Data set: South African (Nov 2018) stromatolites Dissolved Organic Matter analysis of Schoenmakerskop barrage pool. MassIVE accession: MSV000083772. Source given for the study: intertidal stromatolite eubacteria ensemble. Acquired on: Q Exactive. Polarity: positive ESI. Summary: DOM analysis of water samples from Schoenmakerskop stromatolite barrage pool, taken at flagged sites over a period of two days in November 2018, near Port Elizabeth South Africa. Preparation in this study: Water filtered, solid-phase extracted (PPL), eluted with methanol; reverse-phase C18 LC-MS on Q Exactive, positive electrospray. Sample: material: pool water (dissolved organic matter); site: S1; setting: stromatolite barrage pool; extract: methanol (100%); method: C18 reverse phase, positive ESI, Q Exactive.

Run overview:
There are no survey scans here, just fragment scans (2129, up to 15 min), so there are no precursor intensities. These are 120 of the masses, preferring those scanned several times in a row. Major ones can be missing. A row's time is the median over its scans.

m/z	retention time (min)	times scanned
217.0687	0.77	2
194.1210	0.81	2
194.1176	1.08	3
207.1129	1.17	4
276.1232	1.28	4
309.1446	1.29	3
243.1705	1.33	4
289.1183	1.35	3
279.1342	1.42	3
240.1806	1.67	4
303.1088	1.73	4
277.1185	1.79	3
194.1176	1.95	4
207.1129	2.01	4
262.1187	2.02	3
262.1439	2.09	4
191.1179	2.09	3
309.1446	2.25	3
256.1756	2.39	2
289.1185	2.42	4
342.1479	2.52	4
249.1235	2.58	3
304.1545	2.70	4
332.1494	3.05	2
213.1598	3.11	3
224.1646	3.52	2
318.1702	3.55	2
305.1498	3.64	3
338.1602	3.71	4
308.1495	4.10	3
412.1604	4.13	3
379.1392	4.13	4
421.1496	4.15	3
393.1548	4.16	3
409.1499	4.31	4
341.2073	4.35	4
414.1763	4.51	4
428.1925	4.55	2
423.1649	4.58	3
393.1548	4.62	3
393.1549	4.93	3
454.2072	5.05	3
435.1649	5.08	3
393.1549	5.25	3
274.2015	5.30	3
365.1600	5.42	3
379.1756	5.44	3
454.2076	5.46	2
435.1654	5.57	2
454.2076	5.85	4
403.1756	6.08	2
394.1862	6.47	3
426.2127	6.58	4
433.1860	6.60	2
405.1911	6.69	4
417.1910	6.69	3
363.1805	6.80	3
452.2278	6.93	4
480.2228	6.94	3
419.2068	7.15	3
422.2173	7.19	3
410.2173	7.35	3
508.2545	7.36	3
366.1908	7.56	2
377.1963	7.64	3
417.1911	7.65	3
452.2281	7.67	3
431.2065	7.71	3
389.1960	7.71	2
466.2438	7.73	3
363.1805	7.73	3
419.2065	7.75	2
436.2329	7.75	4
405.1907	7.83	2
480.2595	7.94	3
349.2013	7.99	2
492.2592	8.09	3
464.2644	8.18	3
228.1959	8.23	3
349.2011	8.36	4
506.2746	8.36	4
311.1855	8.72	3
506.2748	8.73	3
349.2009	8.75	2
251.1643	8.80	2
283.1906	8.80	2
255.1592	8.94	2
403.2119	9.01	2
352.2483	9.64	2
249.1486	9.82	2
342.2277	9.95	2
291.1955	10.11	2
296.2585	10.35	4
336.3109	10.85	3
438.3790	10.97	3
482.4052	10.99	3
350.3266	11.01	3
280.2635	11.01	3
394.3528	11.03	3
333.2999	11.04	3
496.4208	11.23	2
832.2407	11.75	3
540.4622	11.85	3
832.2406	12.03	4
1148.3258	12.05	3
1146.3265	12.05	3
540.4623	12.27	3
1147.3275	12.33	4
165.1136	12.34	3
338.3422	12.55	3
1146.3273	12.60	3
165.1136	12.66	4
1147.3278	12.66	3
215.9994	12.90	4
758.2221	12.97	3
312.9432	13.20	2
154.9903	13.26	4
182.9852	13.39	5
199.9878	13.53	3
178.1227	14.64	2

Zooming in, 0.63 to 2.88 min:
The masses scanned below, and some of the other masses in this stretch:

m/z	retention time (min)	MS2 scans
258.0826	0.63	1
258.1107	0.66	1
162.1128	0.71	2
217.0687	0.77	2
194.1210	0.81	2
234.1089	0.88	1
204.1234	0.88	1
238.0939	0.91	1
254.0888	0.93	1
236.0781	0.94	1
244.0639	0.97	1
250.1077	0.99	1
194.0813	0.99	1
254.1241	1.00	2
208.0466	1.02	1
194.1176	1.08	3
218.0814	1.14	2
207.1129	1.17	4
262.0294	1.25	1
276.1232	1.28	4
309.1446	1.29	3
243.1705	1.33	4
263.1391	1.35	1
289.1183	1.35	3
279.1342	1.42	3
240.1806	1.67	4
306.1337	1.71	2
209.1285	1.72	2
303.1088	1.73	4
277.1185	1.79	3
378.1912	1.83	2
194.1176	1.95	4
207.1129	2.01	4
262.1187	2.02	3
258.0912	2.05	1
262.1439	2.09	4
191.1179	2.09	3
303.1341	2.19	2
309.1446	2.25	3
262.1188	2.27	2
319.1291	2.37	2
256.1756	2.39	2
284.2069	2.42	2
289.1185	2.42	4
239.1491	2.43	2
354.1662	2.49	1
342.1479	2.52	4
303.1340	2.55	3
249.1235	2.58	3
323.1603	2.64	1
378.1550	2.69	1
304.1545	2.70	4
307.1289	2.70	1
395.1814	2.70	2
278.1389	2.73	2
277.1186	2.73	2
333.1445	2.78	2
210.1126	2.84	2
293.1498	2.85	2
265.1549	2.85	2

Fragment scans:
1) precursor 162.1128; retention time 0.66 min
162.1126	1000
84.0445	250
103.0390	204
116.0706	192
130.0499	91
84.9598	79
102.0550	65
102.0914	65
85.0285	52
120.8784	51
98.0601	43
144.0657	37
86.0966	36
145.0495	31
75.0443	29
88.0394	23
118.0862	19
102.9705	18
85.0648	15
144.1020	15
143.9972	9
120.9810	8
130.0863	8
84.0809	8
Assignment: Ion formula C7H16NO3+; adduct and structure open.
Peak assignments: 75.0443 C3H7O2+; 84.0445 C4H6NO+; 85.0285 C4H5O2+; 85.0648 C5H9O+; 86.0966 C5H12N+; 88.0394 C3H6NO2+; 98.0601 C5H8NO+; 102.0550 C4H8NO2+; 102.0914 C5H12NO+; 103.0390 C4H7O3+; 116.0706 C5H10NO2+; 118.0862 C5H12NO2+; 144.1020 C7H14NO2+; 162.1126 C7H16NO3+ precursor

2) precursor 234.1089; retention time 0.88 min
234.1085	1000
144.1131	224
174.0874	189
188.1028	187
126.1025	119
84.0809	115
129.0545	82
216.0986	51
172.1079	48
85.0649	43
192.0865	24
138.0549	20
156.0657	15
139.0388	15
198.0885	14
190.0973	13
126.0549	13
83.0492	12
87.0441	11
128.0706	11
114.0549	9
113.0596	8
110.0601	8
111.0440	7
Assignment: C8H16N3O5+; most likely C8H15N3O5 as [M+H]+. No structure assigned. Likely class: Carboxylic acids and derivatives.
Peak assignments: 83.0492 C5H7O+; 84.0809 C5H10N+; 85.0649 C5H9O+; 87.0441 C4H7O2+; 126.0549 C6H8NO2+; 126.1025 C6H12N3+; 128.0706 C6H10NO2+; 129.0545 C6H9O3+; 138.0549 C7H8NO2+; 139.0388 C7H7O3+; 144.1131 C6H14N3O+; 156.0657 C7H10NO3+; 172.1079 C7H14N3O2+; 174.0874 C6H12N3O3+; 188.1028 C7H14N3O3+; 192.0865 C7H14NO5+; 216.0986 C8H14N3O4+; 234.1085 C8H16N3O5+ precursor
Ranked candidates for C8H15N3O5 [M+H]+: N=C(N)NCCCC(O)(CC(=O)O)C(=O)O (in silico) (0.16); other (0.84)

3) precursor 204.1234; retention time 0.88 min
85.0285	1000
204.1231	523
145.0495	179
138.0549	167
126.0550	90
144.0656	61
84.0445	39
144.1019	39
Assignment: Ion formula C9H18NO4+; adduct and structure open. Likely class: Fatty Acyls.
Peak assignments: 85.0285 C4H5O2+; 126.0550 C6H8NO2+; 138.0549 C7H8NO2+; 144.0656 C6H10NO3+; 145.0495 C6H9O4+; 204.1231 C9H18NO4+ precursor

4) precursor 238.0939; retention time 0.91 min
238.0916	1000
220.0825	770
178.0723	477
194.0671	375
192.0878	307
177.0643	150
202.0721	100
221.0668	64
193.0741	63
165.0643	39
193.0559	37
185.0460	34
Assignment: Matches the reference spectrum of Biopterin. Formula C9H11N5O3, ion [M+H]+, structure CC(O)C(O)c1cnc2[nH]c(N)nc(=O)c2n1.
Peak assignments: 177.0643 C7H7N5O+•; 178.0723 C7H8N5O+; 185.0460 C9H5N4O+; 192.0878 C8H10N5O+; 194.0671 C7H8N5O2+; 202.0721 C9H8N5O+; 220.0825 C9H10N5O2+; 221.0668 C9H9N4O3+; 238.0916 C9H12N5O3+ precursor

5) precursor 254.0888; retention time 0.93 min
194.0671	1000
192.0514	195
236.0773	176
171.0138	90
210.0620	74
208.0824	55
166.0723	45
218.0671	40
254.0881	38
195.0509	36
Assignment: C9H12N5O4+; most likely C9H11N5O4 as [M+H]+. No structure assigned. Likely class: Pteridines and derivatives.
Peak assignments: 166.0723 C6H8N5O+; 192.0514 C7H6N5O2+; 194.0671 C7H8N5O2+; 208.0824 C8H10N5O2+; 210.0620 C7H8N5O3+; 236.0773 C9H10N5O3+; 254.0881 C9H12N5O4+ precursor

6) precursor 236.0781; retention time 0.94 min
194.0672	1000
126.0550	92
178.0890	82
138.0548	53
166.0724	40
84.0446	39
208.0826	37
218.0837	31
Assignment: Appears at about the same time as scan 5, and together they fit one molecule, C9H11N5O4, as [M+H]+ there and [M+H-H2O]+ here. The ion is then C9H10N5O3+.
Peak assignments: 126.0550 C6H8NO2+; 138.0548 C7H8NO2+; 166.0724 C6H8N5O+; 194.0672 C7H8N5O2+

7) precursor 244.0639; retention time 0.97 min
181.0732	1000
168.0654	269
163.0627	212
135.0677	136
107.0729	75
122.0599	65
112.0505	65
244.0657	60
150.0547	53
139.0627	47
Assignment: C10H14NO4S+ fits the precursor's mass; [M+H]+ of C10H13NO4S. Structure not assigned.
Peak assignments: 122.0599 C7H8NO+; 135.0677 C8H9NO+•; 150.0547 C8H8NO2+; 163.0627 C9H9NO2+•; 168.0654 C8H10NO3+; 181.0732 C9H11NO3+•; 244.0657 C10H14NO4S+ precursor

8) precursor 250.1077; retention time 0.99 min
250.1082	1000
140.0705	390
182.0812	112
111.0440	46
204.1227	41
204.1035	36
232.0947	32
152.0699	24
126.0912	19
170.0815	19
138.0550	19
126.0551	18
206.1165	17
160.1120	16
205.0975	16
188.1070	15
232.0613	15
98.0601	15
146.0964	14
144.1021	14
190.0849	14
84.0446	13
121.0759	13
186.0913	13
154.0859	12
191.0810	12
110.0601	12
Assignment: Ion formula C13H16NO4+; adduct and structure open.
Peak assignments: 111.0440 C6H7O2+; 126.0551 C6H8NO2+; 126.0912 C7H12NO+; 138.0550 C7H8NO2+; 140.0705 C7H10NO2+; 152.0699 C8H10NO2+; 160.1120 C11H14N+; 170.0815 C8H12NO3+; 182.0812 C9H12NO3+; 206.1165 C12H16NO2+; 250.1082 C13H16NO4+ precursor

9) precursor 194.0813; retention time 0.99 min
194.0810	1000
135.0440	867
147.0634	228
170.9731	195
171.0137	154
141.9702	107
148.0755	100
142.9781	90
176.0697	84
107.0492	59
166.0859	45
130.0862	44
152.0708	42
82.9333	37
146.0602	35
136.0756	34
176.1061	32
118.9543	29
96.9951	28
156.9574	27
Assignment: C10H12NO3+; most likely C10H11NO3 as [M+H]+. No structure assigned.
Peak assignments: 107.0492 C7H7O+; 135.0440 C8H7O2+; 146.0602 C9H8NO+; 148.0755 C9H10NO+; 152.0708 C8H10NO2+; 166.0859 C9H12NO2+; 176.0697 C10H10NO2+; 194.0810 C10H12NO3+ precursor
Ranked candidates for C10H11NO3 [M+H]+: 4-(acetamidomethyl)benzoic acid, CC(=O)NCc1ccc(C(=O)O)cc1 (0.15); N-acetyldopamine quinone methide, CC(=O)NCC=C1C=CC(=O)C(O)=C1 (0.03); other (0.82)

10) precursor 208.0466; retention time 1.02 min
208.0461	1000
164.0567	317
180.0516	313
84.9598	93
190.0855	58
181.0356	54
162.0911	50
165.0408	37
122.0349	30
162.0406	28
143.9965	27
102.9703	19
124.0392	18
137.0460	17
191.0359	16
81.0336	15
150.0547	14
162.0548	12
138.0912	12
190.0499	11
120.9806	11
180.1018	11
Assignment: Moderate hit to Pterin-6-carboxylic acid, Nc1nc(=O)c2nc(C(=O)O)cnc2[nH]1; C7H5N5O3 as [M+H]+. The formula is firmer than the structure.
Peak assignments: 122.0349 C5H4N3O+; 137.0460 C5H5N4O+; 162.0406 C6H4N5O+; 164.0567 C6H6N5O+; 165.0408 C6H5N4O2+; 180.0516 C6H6N5O2+; 181.0356 C6H5N4O3+; 208.0461 C7H6N5O3+ precursor

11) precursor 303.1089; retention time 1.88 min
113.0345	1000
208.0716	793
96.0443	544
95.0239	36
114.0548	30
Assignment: Level 4: C14H14N4O4 | [M+H]+.
Peak assignments: 96.0443 C5H6NO+; 113.0345 C4H5N2O2+; 208.0716 C9H10N3O3+

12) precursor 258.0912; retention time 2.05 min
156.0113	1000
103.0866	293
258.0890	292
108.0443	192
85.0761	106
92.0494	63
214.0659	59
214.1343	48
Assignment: C10H16N3O3S+; most likely C10H15N3O3S as [M+H]+. No structure assigned. Likely class: Benzene and substituted derivatives.
Peak assignments: 85.0761 C4H9N2+; 92.0494 C6H6N+; 103.0866 C4H11N2O+; 108.0443 C6H6NO+; 156.0113 C6H6NO2S+; 258.0890 C10H16N3O3S+ precursor

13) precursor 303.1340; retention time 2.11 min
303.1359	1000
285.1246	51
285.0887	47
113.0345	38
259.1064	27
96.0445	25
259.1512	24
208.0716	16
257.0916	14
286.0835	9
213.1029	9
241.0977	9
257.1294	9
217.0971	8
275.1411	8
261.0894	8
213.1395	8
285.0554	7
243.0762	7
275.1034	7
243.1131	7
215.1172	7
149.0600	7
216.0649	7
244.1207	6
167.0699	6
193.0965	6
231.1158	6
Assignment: Precursor loses C2H4 to 275.1034, CH2O2 to 257.1294, C2H6O to 257.0916, C2H4O2 to 243.1131. Fragments with one fitting formula: 113.0345 C4H5N2O2+, 96.0445 C5H6NO+.

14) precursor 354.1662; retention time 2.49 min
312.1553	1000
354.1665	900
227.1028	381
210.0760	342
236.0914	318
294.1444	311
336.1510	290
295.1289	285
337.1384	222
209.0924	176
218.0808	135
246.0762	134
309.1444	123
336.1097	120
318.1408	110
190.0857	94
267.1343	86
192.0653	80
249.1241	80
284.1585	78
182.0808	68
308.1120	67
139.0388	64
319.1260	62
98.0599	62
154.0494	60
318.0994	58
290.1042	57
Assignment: Ion formula C16H24N3O6+; adduct and structure open.
Peak assignments: 98.0599 C5H8NO+; 139.0388 C7H7O3+; 154.0494 C7H8NO3+; 182.0808 C9H12NO3+; 190.0857 C11H12NO2+; 192.0653 C10H10NO3+; 209.0924 C10H13N2O3+; 210.0760 C10H12NO4+; 218.0808 C12H12NO3+; 227.1028 C10H15N2O4+; 236.0914 C12H14NO4+; 246.0762 C13H12NO4+; 249.1241 C13H17N2O3+; 267.1343 C13H19N2O4+; 294.1444 C14H20N3O4+; 295.1289 C14H19N2O5+; 308.1120 C15H18NO6+; 309.1444 C15H21N2O5+; 312.1553 C14H22N3O5+; 337.1384 C16H21N2O6+; 354.1665 C16H24N3O6+ precursor

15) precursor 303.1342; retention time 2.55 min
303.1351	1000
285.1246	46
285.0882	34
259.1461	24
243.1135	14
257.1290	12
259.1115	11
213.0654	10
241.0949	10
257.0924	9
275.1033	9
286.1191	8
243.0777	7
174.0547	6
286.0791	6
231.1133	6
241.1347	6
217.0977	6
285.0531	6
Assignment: Ion formula C16H19N2O4+; adduct and structure open.

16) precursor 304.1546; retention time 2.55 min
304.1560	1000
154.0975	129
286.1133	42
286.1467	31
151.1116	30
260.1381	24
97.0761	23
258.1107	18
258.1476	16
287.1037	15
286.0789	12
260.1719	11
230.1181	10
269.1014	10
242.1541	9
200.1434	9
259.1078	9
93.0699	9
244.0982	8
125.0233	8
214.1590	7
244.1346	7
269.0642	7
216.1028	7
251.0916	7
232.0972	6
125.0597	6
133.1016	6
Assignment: Fragments with one fitting formula: 154.0975 C7H12N3O+, 151.1116 C10H15O+, 125.0597 C7H9O2+, 125.0233 C6H5O3+, 97.0761 C5H9N2+, 93.0699 C7H9+.

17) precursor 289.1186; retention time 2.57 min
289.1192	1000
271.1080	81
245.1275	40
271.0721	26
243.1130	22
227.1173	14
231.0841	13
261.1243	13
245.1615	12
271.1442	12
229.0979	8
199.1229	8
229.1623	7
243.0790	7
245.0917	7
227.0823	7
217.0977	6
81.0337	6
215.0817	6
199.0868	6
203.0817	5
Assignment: C15H17N2O4+; most likely C15H16N2O4 as [M+H]+. No structure assigned.
Peak assignments: 81.0337 C5H5O+; 199.0868 C12H11N2O+; 199.1229 C13H15N2+; 203.0817 C11H11N2O2+; 215.0817 C12H11N2O2+; 217.0977 C12H13N2O2+; 227.0823 C13H11N2O2+; 227.1173 C14H15N2O+; 229.0979 C13H13N2O2+; 243.1130 C14H15N2O2+; 245.0917 C13H13N2O3+; 245.1275 C14H17N2O2+; 261.1243 C14H17N2O3+; 271.1080 C15H15N2O3+; 289.1192 C15H17N2O4+ precursor
Ranked candidates for C15H16N2O4 [M+H]+: Apaziquone, Cn1c(C=CCO)c(CO)c2c1C(=O)C=C(N1CC1)C2=O (0.27); CC1=NC(=Cc2[nH]c(C)c(C(=O)O)c2C)C(C)=C1C(=O)O (0.04); other (0.69)

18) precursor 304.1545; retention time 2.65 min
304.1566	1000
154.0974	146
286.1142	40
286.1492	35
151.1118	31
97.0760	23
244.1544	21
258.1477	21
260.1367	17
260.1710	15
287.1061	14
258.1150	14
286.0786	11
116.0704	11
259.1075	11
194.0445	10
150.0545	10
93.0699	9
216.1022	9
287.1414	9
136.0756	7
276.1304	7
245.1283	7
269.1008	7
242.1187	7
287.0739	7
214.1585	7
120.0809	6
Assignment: Precursor loses CH2O2 to 258.1477. Fragments with one fitting formula: 154.0974 C7H12N3O+, 151.1118 C10H15O+, 150.0545 C8H8NO2+, 116.0704 C5H10NO2+, 97.0760 C5H9N2+, 93.0699 C7H9+.

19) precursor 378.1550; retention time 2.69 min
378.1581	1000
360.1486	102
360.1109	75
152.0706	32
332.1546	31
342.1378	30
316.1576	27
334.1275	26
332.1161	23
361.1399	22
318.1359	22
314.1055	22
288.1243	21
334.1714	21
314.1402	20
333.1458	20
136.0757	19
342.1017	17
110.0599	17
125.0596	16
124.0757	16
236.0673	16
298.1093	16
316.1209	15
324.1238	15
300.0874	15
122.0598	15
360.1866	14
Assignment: Precursor loses 3 H2O to 324.1238. Fragments with one fitting formula: 152.0706 C8H10NO2+, 136.0757 C8H10NO+, 125.0596 C7H9O2+, 124.0757 C7H10NO+, 122.0598 C7H8NO+, 110.0599 C6H8NO+. Possible markers: 136.0757 (tyrosine immonium).

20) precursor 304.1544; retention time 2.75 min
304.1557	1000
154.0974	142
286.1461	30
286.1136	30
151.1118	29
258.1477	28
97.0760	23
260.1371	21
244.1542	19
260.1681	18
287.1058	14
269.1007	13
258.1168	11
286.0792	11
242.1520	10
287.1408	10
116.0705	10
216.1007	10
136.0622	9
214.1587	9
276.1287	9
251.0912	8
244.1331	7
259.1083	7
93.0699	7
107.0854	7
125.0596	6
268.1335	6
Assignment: Precursor loses CH2O2 to 258.1477. Fragments with one fitting formula: 154.0974 C7H12N3O+, 151.1118 C10H15O+, 136.0622 C5H6N5+, 116.0705 C5H10NO2+, 97.0760 C5H9N2+.

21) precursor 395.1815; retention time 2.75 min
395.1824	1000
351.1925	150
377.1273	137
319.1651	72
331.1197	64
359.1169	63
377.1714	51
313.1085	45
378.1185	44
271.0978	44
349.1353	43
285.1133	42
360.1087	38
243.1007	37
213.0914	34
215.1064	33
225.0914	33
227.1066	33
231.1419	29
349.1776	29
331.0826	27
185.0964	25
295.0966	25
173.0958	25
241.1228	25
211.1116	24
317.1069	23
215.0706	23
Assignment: Precursor loses H2O to 377.1714, CO2 to 351.1925.

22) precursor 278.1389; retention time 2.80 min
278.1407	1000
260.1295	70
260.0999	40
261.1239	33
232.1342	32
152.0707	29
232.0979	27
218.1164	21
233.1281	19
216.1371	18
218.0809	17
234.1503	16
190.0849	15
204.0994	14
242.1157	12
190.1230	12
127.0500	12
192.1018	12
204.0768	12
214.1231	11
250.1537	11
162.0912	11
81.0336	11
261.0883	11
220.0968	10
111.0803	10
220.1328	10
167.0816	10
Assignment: Precursor loses CH2O2 to 232.1342, C2H6O to 232.0979, C2H4O2 to 218.1164, CH2O2 + H2O to 214.1231. Fragments with one fitting formula: 152.0707 C8H10NO2+, 127.0500 C5H7N2O2+, 111.0803 C7H11O+, 81.0336 C5H5O+.

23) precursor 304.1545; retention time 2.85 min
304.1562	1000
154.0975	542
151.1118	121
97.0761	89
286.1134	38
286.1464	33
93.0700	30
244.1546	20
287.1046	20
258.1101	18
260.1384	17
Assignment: Fragments with one fitting formula: 154.0975 C7H12N3O+, 151.1118 C10H15O+, 97.0761 C5H9N2+, 93.0700 C7H9+.

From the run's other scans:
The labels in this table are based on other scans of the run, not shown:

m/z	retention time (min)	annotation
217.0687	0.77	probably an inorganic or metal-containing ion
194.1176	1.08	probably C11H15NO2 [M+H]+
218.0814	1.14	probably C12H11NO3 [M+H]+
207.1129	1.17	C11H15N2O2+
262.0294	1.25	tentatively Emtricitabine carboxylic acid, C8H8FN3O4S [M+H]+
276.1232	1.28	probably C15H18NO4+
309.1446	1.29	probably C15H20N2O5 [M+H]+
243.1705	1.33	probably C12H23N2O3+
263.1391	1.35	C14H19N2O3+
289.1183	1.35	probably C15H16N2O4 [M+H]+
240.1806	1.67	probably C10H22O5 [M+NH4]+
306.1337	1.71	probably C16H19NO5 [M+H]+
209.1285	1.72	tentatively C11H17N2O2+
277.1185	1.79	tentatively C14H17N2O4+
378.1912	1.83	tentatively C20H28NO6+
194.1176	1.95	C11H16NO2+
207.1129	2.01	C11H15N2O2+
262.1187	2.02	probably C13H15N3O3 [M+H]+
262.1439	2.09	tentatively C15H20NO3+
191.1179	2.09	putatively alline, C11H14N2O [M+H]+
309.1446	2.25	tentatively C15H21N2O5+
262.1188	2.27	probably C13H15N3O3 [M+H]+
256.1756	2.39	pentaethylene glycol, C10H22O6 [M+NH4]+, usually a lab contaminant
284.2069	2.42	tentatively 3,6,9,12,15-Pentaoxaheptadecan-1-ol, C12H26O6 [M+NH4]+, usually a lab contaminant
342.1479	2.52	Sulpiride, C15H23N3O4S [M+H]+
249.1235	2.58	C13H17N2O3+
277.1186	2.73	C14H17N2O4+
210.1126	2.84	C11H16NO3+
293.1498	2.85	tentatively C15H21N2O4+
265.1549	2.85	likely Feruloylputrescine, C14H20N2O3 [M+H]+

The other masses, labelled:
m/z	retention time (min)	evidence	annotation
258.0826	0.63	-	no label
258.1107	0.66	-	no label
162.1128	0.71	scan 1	C7H16NO3+
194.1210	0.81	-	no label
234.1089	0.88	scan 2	probably C8H15N3O5 [M+H]+
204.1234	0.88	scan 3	C9H18NO4+
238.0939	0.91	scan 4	putatively Biopterin, C9H11N5O3 [M+H]+
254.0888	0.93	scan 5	probably C9H11N5O4 [M+H]+
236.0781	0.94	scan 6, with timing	probably [M+H-H2O]+ of the molecule that gives 254.0888 (C9H11N5O4)
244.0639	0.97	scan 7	probably C10H13NO4S [M+H]+
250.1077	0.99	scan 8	C13H16NO4+
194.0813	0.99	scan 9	probably C10H11NO3 [M+H]+
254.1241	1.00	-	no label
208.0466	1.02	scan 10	tentatively Pterin-6-carboxylic acid or an isomer, C7H5N5O3 [M+H]+
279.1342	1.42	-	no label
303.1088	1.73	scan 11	probably C14H14N4O4 [M+H]+
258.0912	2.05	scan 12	probably C10H15N3O3S [M+H]+
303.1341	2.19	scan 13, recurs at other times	no label (perhaps background, or a peak's tail)
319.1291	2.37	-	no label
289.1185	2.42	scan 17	probably C15H16N2O4 [M+H]+
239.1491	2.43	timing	probably [M+H]+ of the molecule that gives 256.1756 (pentaethylene glycol), usually a lab contaminant
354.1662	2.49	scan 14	C16H24N3O6+
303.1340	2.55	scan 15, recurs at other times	probably C16H19N2O4+ (perhaps background, or a peak's tail)
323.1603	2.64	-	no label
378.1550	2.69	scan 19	no label
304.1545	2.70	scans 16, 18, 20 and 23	no label
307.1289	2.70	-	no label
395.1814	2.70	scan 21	no label
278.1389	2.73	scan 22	no label
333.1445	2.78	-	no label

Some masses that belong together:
- At 0.93 min, 2 masses probably come from one molecule, C9H11N5O4: 254.0888 [M+H]+ and 236.0781 [M+H-H2O]+.
- At 2.39 min, 2 masses probably come from one molecule, pentaethylene glycol (C10H22O6), usually a lab contaminant: 256.1756 [M+NH4]+ and 239.1491 [M+H]+.